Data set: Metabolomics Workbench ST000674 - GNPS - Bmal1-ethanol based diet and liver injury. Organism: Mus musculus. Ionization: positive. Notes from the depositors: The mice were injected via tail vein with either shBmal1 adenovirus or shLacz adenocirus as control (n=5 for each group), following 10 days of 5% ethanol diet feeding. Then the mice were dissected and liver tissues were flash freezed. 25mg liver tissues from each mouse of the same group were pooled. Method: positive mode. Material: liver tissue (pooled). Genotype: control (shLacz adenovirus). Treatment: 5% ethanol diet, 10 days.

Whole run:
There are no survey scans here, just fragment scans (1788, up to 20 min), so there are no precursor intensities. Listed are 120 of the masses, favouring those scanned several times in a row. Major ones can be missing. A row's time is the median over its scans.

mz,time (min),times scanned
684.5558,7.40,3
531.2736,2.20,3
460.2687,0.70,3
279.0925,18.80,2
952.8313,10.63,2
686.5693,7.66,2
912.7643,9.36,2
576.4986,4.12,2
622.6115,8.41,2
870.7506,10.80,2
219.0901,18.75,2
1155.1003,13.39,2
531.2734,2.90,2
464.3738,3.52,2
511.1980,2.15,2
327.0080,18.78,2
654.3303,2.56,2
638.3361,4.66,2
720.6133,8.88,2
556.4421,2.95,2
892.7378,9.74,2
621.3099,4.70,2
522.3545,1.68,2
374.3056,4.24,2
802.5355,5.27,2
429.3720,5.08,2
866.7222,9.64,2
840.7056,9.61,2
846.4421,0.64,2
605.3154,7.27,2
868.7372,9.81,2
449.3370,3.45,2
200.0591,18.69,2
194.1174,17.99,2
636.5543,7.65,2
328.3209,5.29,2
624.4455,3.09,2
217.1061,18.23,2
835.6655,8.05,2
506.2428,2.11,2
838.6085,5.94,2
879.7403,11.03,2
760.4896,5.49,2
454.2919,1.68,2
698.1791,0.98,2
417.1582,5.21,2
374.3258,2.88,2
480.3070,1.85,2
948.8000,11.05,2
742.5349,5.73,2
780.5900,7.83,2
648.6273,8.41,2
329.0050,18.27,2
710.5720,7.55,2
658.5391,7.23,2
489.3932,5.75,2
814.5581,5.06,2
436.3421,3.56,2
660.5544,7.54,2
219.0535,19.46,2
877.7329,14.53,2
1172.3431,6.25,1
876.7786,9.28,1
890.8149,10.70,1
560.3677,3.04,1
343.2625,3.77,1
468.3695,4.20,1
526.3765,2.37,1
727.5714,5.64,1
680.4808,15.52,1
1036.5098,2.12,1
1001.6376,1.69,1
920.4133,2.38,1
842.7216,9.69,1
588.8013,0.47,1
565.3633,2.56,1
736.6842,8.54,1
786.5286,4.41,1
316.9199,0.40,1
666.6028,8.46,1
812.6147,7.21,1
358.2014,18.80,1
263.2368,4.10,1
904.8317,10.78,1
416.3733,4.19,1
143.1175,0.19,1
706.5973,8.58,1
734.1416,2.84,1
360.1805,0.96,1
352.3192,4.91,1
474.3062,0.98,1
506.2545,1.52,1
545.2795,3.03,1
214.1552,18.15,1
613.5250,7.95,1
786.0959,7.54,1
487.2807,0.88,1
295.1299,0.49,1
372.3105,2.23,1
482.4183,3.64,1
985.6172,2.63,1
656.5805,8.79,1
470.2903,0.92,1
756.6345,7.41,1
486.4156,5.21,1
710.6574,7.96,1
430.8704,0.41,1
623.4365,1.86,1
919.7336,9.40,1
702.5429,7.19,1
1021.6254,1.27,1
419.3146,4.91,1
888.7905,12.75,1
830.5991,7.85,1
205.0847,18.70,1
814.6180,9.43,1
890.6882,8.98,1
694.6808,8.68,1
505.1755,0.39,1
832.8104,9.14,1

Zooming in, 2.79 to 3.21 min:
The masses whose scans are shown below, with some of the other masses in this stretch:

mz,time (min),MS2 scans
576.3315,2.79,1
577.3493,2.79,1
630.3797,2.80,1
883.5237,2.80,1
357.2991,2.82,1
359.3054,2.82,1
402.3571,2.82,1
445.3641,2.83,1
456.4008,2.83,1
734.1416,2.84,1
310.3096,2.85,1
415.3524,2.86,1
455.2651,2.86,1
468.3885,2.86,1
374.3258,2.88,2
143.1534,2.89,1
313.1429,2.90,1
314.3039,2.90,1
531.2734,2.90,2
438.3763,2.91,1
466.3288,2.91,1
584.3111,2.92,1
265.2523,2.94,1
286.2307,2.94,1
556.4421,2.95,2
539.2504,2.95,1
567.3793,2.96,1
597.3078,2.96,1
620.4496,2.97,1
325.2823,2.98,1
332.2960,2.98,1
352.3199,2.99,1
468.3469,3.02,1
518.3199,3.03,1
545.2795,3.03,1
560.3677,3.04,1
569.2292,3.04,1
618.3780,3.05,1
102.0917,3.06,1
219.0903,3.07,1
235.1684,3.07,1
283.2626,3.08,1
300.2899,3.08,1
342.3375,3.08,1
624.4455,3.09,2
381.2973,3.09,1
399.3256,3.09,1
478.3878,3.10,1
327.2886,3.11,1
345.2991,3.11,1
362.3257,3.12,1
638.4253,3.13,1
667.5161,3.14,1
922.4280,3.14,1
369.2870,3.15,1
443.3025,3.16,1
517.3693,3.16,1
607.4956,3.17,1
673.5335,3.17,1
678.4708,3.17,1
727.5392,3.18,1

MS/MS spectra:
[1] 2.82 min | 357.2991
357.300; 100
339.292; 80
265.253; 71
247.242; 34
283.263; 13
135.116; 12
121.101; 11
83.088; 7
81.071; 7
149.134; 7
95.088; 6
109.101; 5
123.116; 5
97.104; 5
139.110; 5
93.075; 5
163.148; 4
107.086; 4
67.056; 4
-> The precursor loses C3H6O2 (methyl acetate or propionic acid) to 283.263. [M+H]+ of MG 18:1, C21H40O4; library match, given at the level the spectrum supports. Compound class: monoacylglycerol.

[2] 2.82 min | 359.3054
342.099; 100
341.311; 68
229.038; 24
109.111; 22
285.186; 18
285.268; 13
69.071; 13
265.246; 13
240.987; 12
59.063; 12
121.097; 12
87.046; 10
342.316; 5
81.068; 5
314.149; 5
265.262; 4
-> Best ion formula, uncertain: C21H41O4+. What was isolated is the M+2 isotope of that ion.

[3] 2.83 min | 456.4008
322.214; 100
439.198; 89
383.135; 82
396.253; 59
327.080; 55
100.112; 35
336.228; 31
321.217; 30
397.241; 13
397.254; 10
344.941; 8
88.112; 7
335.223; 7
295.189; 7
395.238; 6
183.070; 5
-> Small ions: 100.112 C6H14N+, 88.112 C5H14N+. No formula scored well. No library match.

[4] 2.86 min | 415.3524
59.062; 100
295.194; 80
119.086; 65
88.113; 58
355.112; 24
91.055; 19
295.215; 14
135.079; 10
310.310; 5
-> Small ions: 119.086 C9H11+, 91.055 C7H7+, 88.113 C5H14N+. Commonly read as 91.055 (benzyl or tropylium), though other structures fit. No formula scored well. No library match.

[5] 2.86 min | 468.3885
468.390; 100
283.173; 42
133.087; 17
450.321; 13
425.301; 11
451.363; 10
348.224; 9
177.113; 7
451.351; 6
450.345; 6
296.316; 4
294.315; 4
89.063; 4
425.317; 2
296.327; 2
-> Losses from the precursor: NH3 to 451.363. Best ion formula, uncertain: C24H54NO7+. The call may need more than this one scan.

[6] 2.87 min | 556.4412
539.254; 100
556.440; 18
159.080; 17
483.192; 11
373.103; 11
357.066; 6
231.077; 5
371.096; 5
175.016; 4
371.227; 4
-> Peaks explained: 371.227 C16H35O9+, 159.080 C11H11O+. Best ion formula, uncertain: C28H62NO9+. Much of the strong signal is not assigned to this ion.

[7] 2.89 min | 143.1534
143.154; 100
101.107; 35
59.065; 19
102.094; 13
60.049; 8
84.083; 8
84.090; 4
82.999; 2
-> Losses from the precursor: C3H6 to 101.107. Ion C8H19N2+, likely [M+H]+ of C8H18N2; structure open.

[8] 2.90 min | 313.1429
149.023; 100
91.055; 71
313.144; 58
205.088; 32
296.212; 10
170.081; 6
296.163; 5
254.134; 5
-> Fragment formulas: 149.023 C8H5O3+, 91.055 C7H7+. [M+H]+ of C19H20O4; probably Benzyl butyl phthalate, CCCCOC(=O)c1ccccc1C(=O)OCc1ccccc1 or a near isomer. Class: Benzene and substituted derivatives.
Chance of each structure for C19H20O4 [M+H]+: 0.44 Benzyl butyl phthalate, CCCCOC(=O)c1ccccc1C(=O)OCc1ccccc1; 0.56 something else

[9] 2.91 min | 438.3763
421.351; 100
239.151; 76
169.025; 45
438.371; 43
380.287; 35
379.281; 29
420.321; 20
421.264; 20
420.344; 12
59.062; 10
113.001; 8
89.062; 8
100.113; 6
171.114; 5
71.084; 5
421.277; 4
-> Losses from the precursor: NH3 to 421.351. Small ions: 100.113 C6H14N+. No formula scored well. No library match.

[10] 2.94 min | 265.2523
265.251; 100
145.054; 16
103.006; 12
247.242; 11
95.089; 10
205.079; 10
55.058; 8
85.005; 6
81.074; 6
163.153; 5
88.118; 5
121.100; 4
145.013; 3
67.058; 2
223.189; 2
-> Losses from the precursor: H2O to 247.242. Peaks explained: 247.242 C18H31+, 121.100 C9H13+. Best ion formula, uncertain: C18H33O+. Possibly formed in the source.

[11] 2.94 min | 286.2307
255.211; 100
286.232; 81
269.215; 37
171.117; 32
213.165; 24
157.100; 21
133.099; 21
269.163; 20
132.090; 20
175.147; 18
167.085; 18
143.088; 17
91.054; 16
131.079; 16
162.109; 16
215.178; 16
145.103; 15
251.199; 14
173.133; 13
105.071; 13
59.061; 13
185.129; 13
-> Small ions: 59.061 C2H7N2+. No formula scored well. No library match.

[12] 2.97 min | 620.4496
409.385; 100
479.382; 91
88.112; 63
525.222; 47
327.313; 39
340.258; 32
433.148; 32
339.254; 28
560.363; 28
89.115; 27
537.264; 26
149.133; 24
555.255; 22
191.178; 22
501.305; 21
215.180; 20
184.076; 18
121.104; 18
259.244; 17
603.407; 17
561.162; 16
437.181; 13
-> Assigned ions: 409.385 C30H49+, 339.254 C20H35O4+, 215.180 C16H23+, 184.076 C12H10NO+, 149.133 C11H17+, 88.112 C5H14N+. Best ion formula, uncertain: C36H62NO7+.

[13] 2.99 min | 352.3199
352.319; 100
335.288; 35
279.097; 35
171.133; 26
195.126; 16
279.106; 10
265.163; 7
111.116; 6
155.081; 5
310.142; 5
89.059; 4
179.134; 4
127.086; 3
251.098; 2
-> Small ions: 111.116 C8H15+, 89.059 C4H9O2+. No formula scored well. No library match.

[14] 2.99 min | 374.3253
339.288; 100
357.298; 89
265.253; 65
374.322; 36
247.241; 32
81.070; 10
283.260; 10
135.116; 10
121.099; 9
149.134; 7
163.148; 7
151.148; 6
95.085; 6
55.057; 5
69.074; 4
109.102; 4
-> Appears at about the same time as scan 1, and together they fit one molecule, C21H40O4, as [M+H]+ there and [M+NH4]+ here. Assigned ions: 339.288 C21H39O3+, 265.253 C18H33O+, 247.241 C18H31+. Lipid MG 18:1 (C21H40O4, [M+NH4]+); chains and positions are not fixed.

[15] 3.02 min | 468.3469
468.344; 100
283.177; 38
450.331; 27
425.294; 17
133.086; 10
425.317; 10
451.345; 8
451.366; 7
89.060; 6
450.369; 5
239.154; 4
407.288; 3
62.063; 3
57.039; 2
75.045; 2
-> Best ion formula, uncertain: C23H51NO6P+. This scan alone may not settle the call.

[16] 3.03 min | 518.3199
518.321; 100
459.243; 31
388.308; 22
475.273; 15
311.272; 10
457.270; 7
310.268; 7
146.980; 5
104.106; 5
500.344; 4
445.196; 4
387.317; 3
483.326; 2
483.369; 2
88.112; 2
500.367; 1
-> Best ion formula, uncertain: C24H50NNaO7P+. This scan alone may not settle the call.

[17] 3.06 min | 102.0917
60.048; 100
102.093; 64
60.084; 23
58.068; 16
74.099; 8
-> Best ion formula, uncertain: C5H12NO+.

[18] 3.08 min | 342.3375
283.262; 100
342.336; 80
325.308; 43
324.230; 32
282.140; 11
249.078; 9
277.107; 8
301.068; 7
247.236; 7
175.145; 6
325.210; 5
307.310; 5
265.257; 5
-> Assigned ions: 325.308 C21H41O2+, 283.262 C18H35O2+. Best ion formula, uncertain: C21H44NO2+.
Chance of each structure for C21H44NO2 [M]+: 0.15 hexadecanoylcholine, CCCCCCCCCCCCCCCC(=O)OCC[N+](C)(C)C; 0.85 something else

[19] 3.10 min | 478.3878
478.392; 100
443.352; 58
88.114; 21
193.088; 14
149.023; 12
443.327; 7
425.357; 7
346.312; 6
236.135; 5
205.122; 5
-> Losses from the precursor: H2O + NH3 to 443.352. Assigned product ions: 443.352 C29H47O3+, 346.312 C23H40NO+, 205.122 C13H17O2+, 149.023 C8H5O3+. Best ion formula, uncertain: C29H52NO4+.

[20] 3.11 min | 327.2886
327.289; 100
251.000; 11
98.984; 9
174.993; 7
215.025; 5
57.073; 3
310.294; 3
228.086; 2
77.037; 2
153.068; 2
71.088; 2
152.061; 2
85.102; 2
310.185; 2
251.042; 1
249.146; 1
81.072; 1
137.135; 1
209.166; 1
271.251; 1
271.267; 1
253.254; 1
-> Best ion formula, uncertain: C20H39O3+. This ion alone may not settle the call.

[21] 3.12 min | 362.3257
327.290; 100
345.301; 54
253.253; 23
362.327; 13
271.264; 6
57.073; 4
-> Losses from the precursor: NH3 to 345.301, H2O + NH3 to 327.290. Fragments: 345.301 C20H41O4+, 327.290 C20H39O3+, 253.253 C17H33O+. Probably MG 17:0, C20H40O4, as [M+NH4]+.

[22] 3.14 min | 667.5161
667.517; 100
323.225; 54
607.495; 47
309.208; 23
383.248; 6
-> Losses from the precursor: C2H4O2 to 607.495. Formula candidates: C38H72N2O5P+ 0.30. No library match.

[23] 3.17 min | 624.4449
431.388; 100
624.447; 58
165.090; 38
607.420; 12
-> Assigned ions: 607.420 C35H59O8+, 431.388 C29H51O2+, 165.090 C10H13O2+. Ion C35H62NO8+, likely [M+NH4]+ of C35H58O8; structure open. Class: Prenol lipids.
Chance of each structure for C35H58O8 [M+NH4]+: 0.23 Cc1c(C)c2c(c(C)c1OC1OC(C(=O)O)C(O)C(O)C1O)CCC(C)(CCCC(C)CCCC(C)CCCC(C)C)O2 (in silico); 0.77 something else

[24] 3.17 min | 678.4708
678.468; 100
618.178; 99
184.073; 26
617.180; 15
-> Best ion formula, uncertain: C35H69NO9P+.

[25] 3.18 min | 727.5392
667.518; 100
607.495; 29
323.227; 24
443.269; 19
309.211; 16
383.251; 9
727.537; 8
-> Losses from the precursor: C2H4O2 to 667.518. Formula candidates: C38H81O8P2+ 0.23; C40H76N2O7P+ 0.10. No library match.

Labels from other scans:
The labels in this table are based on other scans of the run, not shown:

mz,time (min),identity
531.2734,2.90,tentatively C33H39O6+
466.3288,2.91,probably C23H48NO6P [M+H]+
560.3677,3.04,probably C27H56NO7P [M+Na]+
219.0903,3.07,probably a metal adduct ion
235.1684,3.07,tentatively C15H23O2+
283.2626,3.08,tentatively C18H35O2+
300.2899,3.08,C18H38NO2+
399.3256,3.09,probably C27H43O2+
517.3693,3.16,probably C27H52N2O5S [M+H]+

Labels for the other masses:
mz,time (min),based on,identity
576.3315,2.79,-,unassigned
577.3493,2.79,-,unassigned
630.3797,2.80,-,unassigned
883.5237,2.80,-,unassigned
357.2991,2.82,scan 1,"putatively MG 18:1, C21H40O4 [M+H]+"
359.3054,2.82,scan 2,perhaps an isotope peak of C21H41O4+
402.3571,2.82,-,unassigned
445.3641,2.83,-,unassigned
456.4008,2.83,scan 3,unassigned
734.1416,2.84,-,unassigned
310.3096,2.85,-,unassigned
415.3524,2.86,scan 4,unassigned
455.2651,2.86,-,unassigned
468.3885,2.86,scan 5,tentatively C24H54NO7+
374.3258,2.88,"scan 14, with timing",probably [M+NH4]+ of the molecule that gives 357.2991 (putatively MG 18:1)
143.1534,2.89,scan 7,probably C8H18N2 [M+H]+
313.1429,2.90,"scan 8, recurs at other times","likely Benzyl butyl phthalate or an isomer, C19H20O4 [M+H]+, usually a lab contaminant (perhaps background, or a peak's tail)"
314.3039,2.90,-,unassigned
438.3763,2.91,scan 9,unassigned
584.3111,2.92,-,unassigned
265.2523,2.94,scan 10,tentatively C18H33O+
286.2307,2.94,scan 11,unassigned
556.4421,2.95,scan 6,tentatively C28H62NO9+ (the spectrum may be mixed)
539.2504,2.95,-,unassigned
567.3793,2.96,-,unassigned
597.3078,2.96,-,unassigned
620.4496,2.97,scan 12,tentatively C36H62NO7+
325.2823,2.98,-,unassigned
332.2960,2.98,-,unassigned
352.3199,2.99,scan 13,unassigned
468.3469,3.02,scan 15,tentatively C23H51NO6P+
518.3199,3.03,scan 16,tentatively C24H50NNaO7P+
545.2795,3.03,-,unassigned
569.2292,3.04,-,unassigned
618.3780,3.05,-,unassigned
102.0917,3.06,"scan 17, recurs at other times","tentatively C5H12NO+ (perhaps background, or a peak's tail)"
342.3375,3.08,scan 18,tentatively C21H44NO2+
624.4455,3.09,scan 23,probably C35H58O8 [M+NH4]+
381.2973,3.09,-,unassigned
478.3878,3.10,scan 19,tentatively C29H52NO4+
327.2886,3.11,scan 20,tentatively C20H39O3+
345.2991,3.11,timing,probably [M+H]+ of the molecule that gives 362.3257 (likely MG 17:0)
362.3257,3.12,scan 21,"likely MG 17:0, C20H40O4 [M+NH4]+"
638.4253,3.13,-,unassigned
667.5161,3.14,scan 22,unassigned
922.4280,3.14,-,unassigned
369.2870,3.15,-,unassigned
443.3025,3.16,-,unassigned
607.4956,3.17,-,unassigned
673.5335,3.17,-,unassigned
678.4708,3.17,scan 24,tentatively C35H69NO9P+
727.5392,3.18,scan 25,unassigned

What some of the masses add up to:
- At 2.82 min, 2 masses probably come from one molecule, putatively MG 18:1 (C21H40O4): 357.2991 [M+H]+ and 374.3258 [M+NH4]+.
- At 3.12 min, 2 masses probably come from one molecule, likely MG 17:0 (C20H40O4): 362.3257 [M+NH4]+ and 345.2991 [M+H]+.